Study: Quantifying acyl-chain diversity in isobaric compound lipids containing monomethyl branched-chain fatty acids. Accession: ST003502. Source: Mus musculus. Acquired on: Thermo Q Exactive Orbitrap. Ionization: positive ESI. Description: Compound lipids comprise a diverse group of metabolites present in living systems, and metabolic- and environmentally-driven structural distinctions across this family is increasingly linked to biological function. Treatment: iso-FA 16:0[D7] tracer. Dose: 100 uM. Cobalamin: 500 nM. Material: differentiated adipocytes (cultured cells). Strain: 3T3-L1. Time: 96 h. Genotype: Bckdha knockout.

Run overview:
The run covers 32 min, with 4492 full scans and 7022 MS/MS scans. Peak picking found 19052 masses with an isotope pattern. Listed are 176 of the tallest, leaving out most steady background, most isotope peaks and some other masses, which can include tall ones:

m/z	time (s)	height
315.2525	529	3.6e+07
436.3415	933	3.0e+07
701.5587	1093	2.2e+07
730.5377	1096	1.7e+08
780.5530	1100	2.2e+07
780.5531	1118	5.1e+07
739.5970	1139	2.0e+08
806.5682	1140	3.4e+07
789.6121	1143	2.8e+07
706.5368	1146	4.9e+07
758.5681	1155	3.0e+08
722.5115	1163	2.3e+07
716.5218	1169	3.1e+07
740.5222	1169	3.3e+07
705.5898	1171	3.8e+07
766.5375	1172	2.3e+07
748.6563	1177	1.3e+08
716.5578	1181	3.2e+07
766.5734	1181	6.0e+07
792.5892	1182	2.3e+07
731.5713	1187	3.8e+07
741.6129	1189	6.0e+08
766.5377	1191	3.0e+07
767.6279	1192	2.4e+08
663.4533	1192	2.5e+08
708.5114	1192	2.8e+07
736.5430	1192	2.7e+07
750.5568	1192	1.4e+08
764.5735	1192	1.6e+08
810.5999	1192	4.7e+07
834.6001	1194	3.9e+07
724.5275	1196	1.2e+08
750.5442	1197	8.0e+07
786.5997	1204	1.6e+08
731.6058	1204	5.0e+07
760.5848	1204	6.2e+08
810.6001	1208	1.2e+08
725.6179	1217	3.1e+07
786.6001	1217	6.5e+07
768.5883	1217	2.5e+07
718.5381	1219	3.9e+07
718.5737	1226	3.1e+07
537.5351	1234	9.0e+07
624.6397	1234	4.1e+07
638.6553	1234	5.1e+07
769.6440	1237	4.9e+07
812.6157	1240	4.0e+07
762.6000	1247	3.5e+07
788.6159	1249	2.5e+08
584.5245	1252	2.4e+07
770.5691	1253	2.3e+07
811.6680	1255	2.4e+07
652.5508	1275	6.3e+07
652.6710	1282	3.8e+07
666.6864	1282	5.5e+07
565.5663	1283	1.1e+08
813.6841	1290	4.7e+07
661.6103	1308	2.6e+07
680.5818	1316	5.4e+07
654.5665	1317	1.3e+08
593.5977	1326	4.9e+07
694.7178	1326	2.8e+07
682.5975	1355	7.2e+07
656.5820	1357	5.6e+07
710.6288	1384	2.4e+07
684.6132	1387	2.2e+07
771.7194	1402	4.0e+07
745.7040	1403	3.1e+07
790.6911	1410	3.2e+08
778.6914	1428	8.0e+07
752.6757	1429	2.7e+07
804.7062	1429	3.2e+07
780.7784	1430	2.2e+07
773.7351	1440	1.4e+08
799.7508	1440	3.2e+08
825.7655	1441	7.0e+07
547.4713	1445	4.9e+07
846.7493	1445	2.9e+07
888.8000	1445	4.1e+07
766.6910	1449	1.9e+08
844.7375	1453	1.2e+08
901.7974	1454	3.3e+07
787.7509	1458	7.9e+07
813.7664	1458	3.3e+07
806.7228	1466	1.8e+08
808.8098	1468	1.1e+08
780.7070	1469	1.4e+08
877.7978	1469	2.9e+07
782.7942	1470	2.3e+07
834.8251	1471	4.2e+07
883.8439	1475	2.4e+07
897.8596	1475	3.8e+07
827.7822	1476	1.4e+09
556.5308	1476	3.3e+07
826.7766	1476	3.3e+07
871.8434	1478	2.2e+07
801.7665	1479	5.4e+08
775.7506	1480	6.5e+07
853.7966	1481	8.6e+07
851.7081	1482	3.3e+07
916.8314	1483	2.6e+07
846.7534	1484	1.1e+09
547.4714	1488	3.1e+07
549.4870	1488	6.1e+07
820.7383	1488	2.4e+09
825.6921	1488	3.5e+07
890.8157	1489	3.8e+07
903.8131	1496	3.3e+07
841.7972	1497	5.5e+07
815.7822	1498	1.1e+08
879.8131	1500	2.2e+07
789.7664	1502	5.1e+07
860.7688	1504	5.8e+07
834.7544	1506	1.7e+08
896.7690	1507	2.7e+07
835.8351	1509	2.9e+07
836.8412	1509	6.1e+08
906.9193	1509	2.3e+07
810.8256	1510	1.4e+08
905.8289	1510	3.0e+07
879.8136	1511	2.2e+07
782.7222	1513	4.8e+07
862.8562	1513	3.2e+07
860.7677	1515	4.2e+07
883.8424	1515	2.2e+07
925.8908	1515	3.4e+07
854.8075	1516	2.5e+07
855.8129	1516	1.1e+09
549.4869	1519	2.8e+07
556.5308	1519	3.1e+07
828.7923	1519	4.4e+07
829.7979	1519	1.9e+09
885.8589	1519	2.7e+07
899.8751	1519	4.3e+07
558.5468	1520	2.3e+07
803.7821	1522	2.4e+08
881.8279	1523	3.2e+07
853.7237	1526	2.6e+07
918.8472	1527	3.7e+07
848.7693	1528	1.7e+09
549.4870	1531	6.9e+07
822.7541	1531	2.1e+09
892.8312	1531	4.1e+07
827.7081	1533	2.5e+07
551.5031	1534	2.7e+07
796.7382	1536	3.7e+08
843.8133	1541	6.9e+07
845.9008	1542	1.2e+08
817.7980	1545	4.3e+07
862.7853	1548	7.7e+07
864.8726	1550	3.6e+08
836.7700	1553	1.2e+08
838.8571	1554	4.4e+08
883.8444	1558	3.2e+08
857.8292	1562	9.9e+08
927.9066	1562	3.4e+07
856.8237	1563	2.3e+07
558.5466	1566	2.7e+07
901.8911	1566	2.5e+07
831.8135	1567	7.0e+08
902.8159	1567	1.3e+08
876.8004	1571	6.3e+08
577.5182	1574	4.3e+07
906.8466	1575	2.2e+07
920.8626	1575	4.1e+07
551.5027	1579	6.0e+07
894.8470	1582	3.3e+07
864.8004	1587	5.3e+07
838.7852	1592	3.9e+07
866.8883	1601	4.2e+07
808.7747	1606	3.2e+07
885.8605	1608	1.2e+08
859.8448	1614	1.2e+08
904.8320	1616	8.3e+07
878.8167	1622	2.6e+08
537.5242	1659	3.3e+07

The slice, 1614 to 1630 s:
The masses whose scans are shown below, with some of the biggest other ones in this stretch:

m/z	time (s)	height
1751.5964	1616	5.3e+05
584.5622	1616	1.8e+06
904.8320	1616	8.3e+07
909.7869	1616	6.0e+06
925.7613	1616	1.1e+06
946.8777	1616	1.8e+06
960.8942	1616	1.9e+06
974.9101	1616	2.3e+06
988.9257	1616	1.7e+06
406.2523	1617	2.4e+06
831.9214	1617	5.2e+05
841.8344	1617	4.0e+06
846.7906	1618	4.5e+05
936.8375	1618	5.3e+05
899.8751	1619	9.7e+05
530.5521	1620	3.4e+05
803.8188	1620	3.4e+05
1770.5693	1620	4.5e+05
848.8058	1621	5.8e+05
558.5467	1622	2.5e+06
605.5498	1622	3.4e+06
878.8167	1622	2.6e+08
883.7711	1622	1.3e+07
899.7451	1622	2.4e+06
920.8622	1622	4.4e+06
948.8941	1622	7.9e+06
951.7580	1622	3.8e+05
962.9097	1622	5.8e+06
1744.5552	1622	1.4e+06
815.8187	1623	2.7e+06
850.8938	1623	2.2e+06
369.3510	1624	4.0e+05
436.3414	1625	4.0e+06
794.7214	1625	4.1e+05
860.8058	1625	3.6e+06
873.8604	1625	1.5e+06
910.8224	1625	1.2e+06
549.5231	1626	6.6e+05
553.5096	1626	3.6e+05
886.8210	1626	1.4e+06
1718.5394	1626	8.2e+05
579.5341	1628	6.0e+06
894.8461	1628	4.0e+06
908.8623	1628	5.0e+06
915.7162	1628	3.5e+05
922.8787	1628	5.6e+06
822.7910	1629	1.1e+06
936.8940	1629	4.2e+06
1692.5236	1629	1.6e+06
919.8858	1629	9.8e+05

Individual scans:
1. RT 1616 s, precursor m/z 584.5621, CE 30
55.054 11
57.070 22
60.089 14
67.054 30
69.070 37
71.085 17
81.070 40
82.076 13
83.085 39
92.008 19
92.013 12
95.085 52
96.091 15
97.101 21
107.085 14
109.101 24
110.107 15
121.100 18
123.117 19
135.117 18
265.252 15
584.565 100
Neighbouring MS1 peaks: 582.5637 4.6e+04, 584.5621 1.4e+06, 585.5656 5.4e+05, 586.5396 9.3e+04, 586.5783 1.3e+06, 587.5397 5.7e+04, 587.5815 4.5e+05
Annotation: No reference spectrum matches. Candidate ion formulas, none certain: C36H74NO4+ 0.47. Low-mass fragments fit 135.117 C10H15+, 123.117 C9H15+, 121.100 C9H13+, 109.101 C8H13+, 107.085 C8H11+, 97.101 C7H13+, 95.085 C7H11+, 83.085 C6H11+, 81.070 C6H9+, 71.085 C5H11+, 69.070 C5H9+, 67.054 C5H7+, 57.070 C4H9+, 55.054 C4H7+.

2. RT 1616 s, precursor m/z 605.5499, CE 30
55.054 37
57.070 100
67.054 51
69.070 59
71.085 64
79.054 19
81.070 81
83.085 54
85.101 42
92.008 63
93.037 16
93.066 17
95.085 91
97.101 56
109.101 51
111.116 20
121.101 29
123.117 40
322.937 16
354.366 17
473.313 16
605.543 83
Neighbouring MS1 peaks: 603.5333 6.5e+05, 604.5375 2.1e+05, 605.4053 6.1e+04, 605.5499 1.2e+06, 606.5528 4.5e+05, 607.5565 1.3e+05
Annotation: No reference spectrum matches. Candidate ion formulas, none certain: C39H73O4+ 0.88. If C39H73O4+: assigned ions: 123.117 C9H15+, 121.101 C9H13+, 111.116 C8H15+, 109.101 C8H13+, 97.101 C7H13+, 95.085 C7H11+, 85.101 C6H13+, 83.085 C6H11+, 81.070 C6H9+, 79.054 C6H7+, 71.085 C5H11+, 69.070 C5H9+, 67.054 C5H7+, 57.070 C4H9+, 55.054 C4H7+.

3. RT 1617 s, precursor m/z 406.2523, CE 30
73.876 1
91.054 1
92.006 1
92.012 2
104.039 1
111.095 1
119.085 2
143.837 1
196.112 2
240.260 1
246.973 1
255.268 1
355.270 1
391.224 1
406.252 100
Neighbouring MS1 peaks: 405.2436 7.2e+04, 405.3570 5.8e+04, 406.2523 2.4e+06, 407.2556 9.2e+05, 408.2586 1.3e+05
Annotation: The ion is C30H32N+. A better scan would help confirm this.

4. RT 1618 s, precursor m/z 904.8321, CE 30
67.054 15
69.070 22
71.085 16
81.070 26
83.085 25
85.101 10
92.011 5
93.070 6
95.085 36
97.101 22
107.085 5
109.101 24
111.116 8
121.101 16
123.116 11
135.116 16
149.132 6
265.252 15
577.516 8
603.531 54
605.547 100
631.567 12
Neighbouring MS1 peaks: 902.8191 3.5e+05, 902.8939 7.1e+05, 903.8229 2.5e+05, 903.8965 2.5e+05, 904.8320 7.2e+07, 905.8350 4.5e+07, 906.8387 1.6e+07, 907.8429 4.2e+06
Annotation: Lipid: TG 54:2 (C57H106O6, [M+NH4]+).
Fragment ions: 67.054 = C5H7+ | 69.070 = C5H9+ | 71.085 = C5H11+ | 81.070 = C6H9+ | 83.085 = C6H11+ | 85.101 = C6H13+ | 93.070 = C7H9+ | 95.085 = C7H11+ | 97.101 = C7H13+ | 107.085 = C8H11+ | 109.101 = C8H13+ | 111.116 = C8H15+ | 121.101 = C9H13+ | 123.116 = C9H15+ | 135.116 = C10H15+ | 149.132 = C11H17+ | 265.252 = C18H33O+ | 577.516 = C37H69O4+ | 603.531 = C39H71O4+ | 605.547 = C39H73O4+

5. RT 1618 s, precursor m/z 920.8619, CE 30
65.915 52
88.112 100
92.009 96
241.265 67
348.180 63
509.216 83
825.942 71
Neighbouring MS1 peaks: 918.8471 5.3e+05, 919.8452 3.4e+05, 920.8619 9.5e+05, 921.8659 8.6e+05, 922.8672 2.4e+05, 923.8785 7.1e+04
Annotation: Ion formula probably C58H114NO6+. Some main peaks are unassigned, so the spectrum may be mixed.

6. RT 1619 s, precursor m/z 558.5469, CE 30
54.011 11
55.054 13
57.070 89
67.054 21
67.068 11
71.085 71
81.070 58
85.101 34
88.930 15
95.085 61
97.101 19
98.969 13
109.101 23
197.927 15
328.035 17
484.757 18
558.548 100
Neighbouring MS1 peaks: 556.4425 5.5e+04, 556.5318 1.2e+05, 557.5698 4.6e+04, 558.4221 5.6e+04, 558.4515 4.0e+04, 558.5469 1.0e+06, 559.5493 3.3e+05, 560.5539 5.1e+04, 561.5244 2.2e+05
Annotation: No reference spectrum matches. Candidate ion formulas, none certain: C34H72NO4+ 0.38. Low-mass fragments fit 109.101 C8H13+, 97.101 C7H13+, 95.085 C7H11+, 85.101 C6H13+, 81.070 C6H9+, 71.085 C5H11+, 67.054 C5H7+, 57.070 C4H9+, 55.054 C4H7+.

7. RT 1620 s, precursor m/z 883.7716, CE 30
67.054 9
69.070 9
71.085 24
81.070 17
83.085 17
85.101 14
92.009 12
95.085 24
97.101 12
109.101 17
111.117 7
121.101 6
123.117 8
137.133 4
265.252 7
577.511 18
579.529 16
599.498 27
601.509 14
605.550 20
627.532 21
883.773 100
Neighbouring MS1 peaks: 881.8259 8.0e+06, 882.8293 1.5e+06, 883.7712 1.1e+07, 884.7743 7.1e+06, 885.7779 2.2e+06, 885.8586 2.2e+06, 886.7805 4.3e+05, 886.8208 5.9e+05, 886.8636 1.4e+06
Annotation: Likely formula C55H104O6 ([M+Na]+, ion C55H104NaO6+). (p = 0.97).
Fragment ions: 67.054 = C5H7+ | 69.070 = C5H9+ | 71.085 = C5H11+ | 81.070 = C6H9+ | 83.085 = C6H11+ | 85.101 = C6H13+ | 95.085 = C7H11+ | 97.101 = C7H13+ | 109.101 = C8H13+ | 111.117 = C8H15+ | 121.101 = C9H13+ | 123.117 = C9H15+ | 265.252 = C18H33O+ | 579.529 = C35H72NaO4+ | 599.498 = C37H68NaO4+ | 605.550 = C39H73O4+ | 627.532 = C39H72NaO4+ | 883.773 = C55H104NaO6+ (precursor)

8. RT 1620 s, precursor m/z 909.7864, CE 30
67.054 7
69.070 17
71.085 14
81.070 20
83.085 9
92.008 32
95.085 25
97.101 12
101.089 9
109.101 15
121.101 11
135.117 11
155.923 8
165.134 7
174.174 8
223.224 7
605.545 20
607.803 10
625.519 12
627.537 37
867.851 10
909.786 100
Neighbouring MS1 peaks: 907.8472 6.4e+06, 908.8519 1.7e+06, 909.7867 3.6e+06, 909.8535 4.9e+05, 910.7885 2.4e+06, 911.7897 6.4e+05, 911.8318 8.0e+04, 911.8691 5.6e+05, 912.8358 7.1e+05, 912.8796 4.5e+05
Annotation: Elutes with scan 4, and the two masses fit one molecule, C57H106O6, as [M+NH4]+ there and [M+Na]+ here. So this ion is probably C57H106NaO6+.
Fragment ions: 67.054 = C5H7+ | 69.070 = C5H9+ | 71.085 = C5H11+ | 81.070 = C6H9+ | 83.085 = C6H11+ | 95.085 = C7H11+ | 97.101 = C7H13+ | 109.101 = C8H13+ | 121.101 = C9H13+ | 135.117 = C10H15+ | 605.545 = C37H74NaO4+ | 909.786 = C57H106NaO6+ (precursor)

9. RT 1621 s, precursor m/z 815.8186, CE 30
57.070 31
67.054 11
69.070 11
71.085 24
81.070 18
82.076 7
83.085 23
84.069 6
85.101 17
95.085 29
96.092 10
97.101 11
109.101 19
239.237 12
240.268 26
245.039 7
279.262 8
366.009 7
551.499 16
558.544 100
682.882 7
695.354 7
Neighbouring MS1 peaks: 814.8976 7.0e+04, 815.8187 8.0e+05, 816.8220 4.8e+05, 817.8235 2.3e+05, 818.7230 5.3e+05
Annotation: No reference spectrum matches. Formula: undetermined. Low-mass fragments fit 109.101 C8H13+, 97.101 C7H13+, 95.085 C7H11+, 85.101 C6H13+, 83.085 C6H11+, 81.070 C6H9+, 71.085 C5H11+, 69.070 C5H9+, 67.054 C5H7+, 57.070 C4H9+.

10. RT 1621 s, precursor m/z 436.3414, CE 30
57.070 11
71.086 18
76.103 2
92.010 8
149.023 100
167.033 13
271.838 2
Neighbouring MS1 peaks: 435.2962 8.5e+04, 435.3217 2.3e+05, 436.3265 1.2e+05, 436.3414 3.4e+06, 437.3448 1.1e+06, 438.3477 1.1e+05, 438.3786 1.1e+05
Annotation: Likely formula C26H42O4 ([M+NH4]+, ion C26H46NO4+). (p = 0.92).
Fragment ions: 57.070 = C4H9+ | 71.086 = C5H11+ | 149.023 = C8H5O3+ | 167.033 = C8H7O4+
Candidates for C26H42O4 [M+NH4]+, with the chance of each: Dinonyl phthalate, CCCCCCCCCOC(=O)c1ccccc1C(=O)OCCCCCCCCC, p=0.11 | Octyl decyl phthalate, CCCCCCCCCCOC(=O)c1ccccc1C(=O)OCCCCCCCC, p=0.05 | 1-O-heptyl 2-O-undecyl benzene-1,2-dicarboxylate, CCCCCCCCCCCOC(=O)c1ccccc1C(=O)OCCCCCCC, p=0.04 | bis(2-ethylheptyl) benzene-1,2-dicarboxylate, CCCCCC(CC)COC(=O)c1ccccc1C(=O)OCC(CC)CCCCC, p=0.03 | other, p=0.77

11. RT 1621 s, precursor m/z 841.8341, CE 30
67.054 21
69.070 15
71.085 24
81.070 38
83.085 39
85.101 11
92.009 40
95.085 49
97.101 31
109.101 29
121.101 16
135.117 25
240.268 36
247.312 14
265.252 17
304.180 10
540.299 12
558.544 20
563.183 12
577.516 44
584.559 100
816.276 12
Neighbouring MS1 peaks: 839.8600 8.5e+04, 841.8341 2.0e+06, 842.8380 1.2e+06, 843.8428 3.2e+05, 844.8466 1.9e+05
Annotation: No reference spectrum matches. Formula: undetermined. Low-mass fragments fit 135.117 C10H15+, 121.101 C9H13+, 109.101 C8H13+, 97.101 C7H13+, 95.085 C7H11+, 85.101 C6H13+, 83.085 C6H11+, 81.070 C6H9+, 71.085 C5H11+, 69.070 C5H9+, 67.054 C5H7+.

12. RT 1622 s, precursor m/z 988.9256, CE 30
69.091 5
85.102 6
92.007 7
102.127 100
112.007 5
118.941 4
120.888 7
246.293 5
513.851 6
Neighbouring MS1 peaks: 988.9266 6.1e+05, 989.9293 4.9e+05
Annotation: Ion formula probably C63H122NO6+. A better scan would help confirm this. (p = 0.80).
Fragment ions: 85.102 = C6H13+

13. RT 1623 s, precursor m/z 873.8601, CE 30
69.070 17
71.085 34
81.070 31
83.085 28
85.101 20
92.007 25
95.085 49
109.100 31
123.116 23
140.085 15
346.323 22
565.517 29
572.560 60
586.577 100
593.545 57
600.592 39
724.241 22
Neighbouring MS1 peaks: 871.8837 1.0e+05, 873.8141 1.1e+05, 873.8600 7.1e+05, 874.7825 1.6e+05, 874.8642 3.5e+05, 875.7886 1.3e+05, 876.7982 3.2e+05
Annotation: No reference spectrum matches. Formula: undetermined. Low-mass fragments fit 109.100 C8H13+, 95.085 C7H11+, 85.101 C6H13+, 83.085 C6H11+, 81.070 C6H9+, 71.085 C5H11+, 69.070 C5H9+.

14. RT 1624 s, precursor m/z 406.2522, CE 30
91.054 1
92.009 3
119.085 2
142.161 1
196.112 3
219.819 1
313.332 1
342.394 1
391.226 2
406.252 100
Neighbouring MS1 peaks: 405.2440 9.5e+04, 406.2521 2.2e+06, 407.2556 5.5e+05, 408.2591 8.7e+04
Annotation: Tentatively diAMS, CC(C)(c1ccccc1)c1ccc(Nc2ccc(C(C)(C)c3ccccc3)cc2)cc1 (C30H31N, [M+H]+).

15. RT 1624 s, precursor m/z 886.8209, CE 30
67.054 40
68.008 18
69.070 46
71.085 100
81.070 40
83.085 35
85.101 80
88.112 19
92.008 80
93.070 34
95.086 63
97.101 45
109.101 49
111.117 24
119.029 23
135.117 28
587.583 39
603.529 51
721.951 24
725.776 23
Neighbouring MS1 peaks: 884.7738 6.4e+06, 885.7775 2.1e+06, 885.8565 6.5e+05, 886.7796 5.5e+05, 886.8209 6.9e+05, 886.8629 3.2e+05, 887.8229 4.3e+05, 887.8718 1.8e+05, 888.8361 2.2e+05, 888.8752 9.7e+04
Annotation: The ion is C57H108NO5+. (p = 0.94).
Fragment ions: 67.054 = C5H7+ | 69.070 = C5H9+ | 71.085 = C5H11+ | 81.070 = C6H9+ | 83.085 = C6H11+ | 85.101 = C6H13+ | 93.070 = C7H9+ | 95.086 = C7H11+ | 97.101 = C7H13+ | 109.101 = C8H13+ | 111.117 = C8H15+ | 135.117 = C10H15+

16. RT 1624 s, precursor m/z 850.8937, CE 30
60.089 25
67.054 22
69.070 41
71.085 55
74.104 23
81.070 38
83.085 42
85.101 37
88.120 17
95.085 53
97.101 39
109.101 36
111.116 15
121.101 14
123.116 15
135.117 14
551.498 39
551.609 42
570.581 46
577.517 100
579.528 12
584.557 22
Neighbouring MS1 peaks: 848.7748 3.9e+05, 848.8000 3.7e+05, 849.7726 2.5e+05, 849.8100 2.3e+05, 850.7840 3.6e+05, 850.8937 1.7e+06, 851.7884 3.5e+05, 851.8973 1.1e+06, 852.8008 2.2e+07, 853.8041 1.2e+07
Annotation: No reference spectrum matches. Formula: undetermined. Low-mass fragments fit 135.117 C10H15+, 123.116 C9H15+, 121.101 C9H13+, 111.116 C8H15+, 109.101 C8H13+, 97.101 C7H13+, 95.085 C7H11+, 85.101 C6H13+, 83.085 C6H11+, 81.070 C6H9+, 71.085 C5H11+, 69.070 C5H9+, 67.054 C5H7+.

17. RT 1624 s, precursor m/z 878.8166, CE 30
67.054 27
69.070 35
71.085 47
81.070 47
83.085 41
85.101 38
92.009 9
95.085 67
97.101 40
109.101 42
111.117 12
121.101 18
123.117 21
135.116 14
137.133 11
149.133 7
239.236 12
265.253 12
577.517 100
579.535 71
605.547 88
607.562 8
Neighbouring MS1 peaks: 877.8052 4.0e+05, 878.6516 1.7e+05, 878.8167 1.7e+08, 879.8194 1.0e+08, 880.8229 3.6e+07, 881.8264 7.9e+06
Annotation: Elutes with scan 7, and together they fit one molecule, C55H104O6, as [M+Na]+ there and [M+NH4]+ here. Level 3: TG 52:1 | C55H104O6 | [M+NH4]+.
Fragment ions: 67.054 = C5H7+ | 69.070 = C5H9+ | 71.085 = C5H11+ | 81.070 = C6H9+ | 83.085 = C6H11+ | 85.101 = C6H13+ | 95.085 = C7H11+ | 97.101 = C7H13+ | 109.101 = C8H13+ | 111.117 = C8H15+ | 121.101 = C9H13+ | 123.117 = C9H15+ | 135.116 = C10H15+ | 137.133 = C10H17+ | 149.133 = C11H17+ | 239.236 = C16H31O+ | 265.253 = C18H33O+ | 577.517 = C37H69O4+ | 579.535 = C37H71O4+ | 605.547 = C39H73O4+ | 607.562 = C39H75O4+

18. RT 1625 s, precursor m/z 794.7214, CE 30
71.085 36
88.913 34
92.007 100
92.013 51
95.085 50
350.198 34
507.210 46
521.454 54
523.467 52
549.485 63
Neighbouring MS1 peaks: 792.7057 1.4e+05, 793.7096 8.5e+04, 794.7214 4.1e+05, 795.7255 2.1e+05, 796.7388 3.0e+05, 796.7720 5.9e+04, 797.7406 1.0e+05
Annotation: The ion is C49H96NO6+.

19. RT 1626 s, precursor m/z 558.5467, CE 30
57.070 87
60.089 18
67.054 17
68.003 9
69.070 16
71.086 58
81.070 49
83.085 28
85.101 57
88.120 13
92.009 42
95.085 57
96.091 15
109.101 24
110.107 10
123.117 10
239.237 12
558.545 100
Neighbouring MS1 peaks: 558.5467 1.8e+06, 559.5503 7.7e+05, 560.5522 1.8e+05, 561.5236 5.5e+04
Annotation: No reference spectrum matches. Candidate ion formulas, none certain: C34H72NO4+ 0.44. Low-mass fragments fit 123.117 C9H15+, 109.101 C8H13+, 95.085 C7H11+, 85.101 C6H13+, 83.085 C6H11+, 81.070 C6H9+, 71.086 C5H11+, 69.070 C5H9+, 67.054 C5H7+, 57.070 C4H9+.

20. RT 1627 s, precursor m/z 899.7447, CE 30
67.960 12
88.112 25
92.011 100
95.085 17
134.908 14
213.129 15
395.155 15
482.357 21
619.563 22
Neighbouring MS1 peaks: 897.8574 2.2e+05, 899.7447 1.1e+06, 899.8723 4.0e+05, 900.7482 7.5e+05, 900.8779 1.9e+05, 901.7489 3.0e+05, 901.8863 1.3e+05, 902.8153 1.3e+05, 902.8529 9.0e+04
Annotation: Elutes with scan 17, and together they fit one molecule, C55H104O6, as [M+NH4]+ there and [M+K]+ here. So this ion is probably C55H104KO6+.
Fragment ions: 95.085 = C7H11+ | 619.563 = C40H75O4+

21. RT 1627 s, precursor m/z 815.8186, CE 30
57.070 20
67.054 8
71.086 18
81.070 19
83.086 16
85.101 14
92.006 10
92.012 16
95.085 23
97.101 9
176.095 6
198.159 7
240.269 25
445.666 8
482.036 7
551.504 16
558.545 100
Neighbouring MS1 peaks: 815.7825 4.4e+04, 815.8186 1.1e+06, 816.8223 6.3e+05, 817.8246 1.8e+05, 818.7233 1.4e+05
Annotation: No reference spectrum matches. Formula: undetermined. Low-mass fragments fit 97.101 C7H13+, 95.085 C7H11+, 85.101 C6H13+, 83.086 C6H11+, 81.070 C6H9+, 71.086 C5H11+, 67.054 C5H7+, 57.070 C4H9+.

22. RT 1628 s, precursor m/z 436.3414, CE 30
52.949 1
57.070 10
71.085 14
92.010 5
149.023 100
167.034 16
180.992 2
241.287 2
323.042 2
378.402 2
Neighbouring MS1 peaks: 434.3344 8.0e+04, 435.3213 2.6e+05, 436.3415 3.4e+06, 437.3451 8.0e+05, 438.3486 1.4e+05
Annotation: Likely formula C26H42O4 ([M+NH4]+, ion C26H46NO4+). (p = 0.92).
Fragment ions: 57.070 = C4H9+ | 71.085 = C5H11+ | 149.023 = C8H5O3+ | 167.034 = C8H7O4+
Candidates for C26H42O4 [M+NH4]+, with the chance of each: Dinonyl phthalate, CCCCCCCCCOC(=O)c1ccccc1C(=O)OCCCCCCCCC, p=0.11 | Octyl decyl phthalate, CCCCCCCCCCOC(=O)c1ccccc1C(=O)OCCCCCCCC, p=0.05 | 1-O-heptyl 2-O-undecyl benzene-1,2-dicarboxylate, CCCCCCCCCCCOC(=O)c1ccccc1C(=O)OCCCCCCC, p=0.04 | bis(2-ethylheptyl) benzene-1,2-dicarboxylate, CCCCCC(CC)COC(=O)c1ccccc1C(=O)OCC(CC)CCCCC, p=0.03 | other, p=0.77

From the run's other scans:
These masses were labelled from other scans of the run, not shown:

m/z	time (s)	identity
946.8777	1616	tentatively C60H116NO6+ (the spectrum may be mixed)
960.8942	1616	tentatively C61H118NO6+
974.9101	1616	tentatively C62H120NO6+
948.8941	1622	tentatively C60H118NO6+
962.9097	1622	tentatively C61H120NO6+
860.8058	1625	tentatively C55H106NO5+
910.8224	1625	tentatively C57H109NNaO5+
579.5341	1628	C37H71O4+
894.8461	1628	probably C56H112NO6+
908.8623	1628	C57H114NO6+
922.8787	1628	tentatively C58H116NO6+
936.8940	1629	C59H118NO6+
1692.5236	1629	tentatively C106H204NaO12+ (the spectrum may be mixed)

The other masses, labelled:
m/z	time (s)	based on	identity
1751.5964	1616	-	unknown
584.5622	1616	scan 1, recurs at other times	unknown (perhaps background, or a peak's tail)
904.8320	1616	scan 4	TG 54:2, C57H106O6 [M+NH4]+
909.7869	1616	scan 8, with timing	probably [M+Na]+ of the molecule that gives 904.8320 (TG 54:2)
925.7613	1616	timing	probably [M+K]+ of the molecule that gives 904.8320 (TG 54:2)
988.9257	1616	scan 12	tentatively C63H122NO6+
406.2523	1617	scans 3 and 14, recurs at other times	tentatively diAMS, C30H31N [M+H]+, usually a lab contaminant (perhaps background, or a peak's tail)
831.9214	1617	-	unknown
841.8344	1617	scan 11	unknown
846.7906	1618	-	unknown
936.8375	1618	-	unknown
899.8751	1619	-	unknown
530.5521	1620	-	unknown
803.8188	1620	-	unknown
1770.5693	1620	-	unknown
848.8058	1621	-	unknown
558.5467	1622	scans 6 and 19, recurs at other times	unknown (perhaps background, or a peak's tail)
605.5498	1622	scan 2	unknown
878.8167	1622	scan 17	TG 52:1, C55H104O6 [M+NH4]+
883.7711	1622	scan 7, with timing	probably [M+Na]+ of the molecule that gives 878.8167 (TG 52:1)
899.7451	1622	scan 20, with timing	probably [M+K]+ of the molecule that gives 878.8167 (TG 52:1)
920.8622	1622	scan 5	tentatively C58H114NO6+ (the spectrum may be mixed)
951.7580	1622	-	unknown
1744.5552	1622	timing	probably [2M+Na]+ of the molecule that gives 878.8167 (TG 52:1)
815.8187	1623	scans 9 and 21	unknown
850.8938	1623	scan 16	unknown
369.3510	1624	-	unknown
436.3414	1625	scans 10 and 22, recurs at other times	probably C26H42O4 [M+NH4]+ (perhaps background, or a peak's tail)
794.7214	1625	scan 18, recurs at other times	probably C49H96NO6+ (perhaps background, or a peak's tail)
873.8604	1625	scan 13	unknown
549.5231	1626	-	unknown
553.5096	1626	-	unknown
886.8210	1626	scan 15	C57H108NO5+
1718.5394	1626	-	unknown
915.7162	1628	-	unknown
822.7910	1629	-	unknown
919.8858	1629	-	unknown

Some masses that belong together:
- At 1616 s, 3 masses probably come from one molecule, TG 54:2 (C57H106O6): 904.8320 [M+NH4]+, 909.7869 [M+Na]+ and 925.7613 [M+K]+.
- At 1622 s, 4 masses probably come from one molecule, TG 52:1 (C55H104O6): 878.8167 [M+NH4]+, 883.7711 [M+Na]+, 899.7451 [M+K]+ and 1744.5552 [2M+Na]+.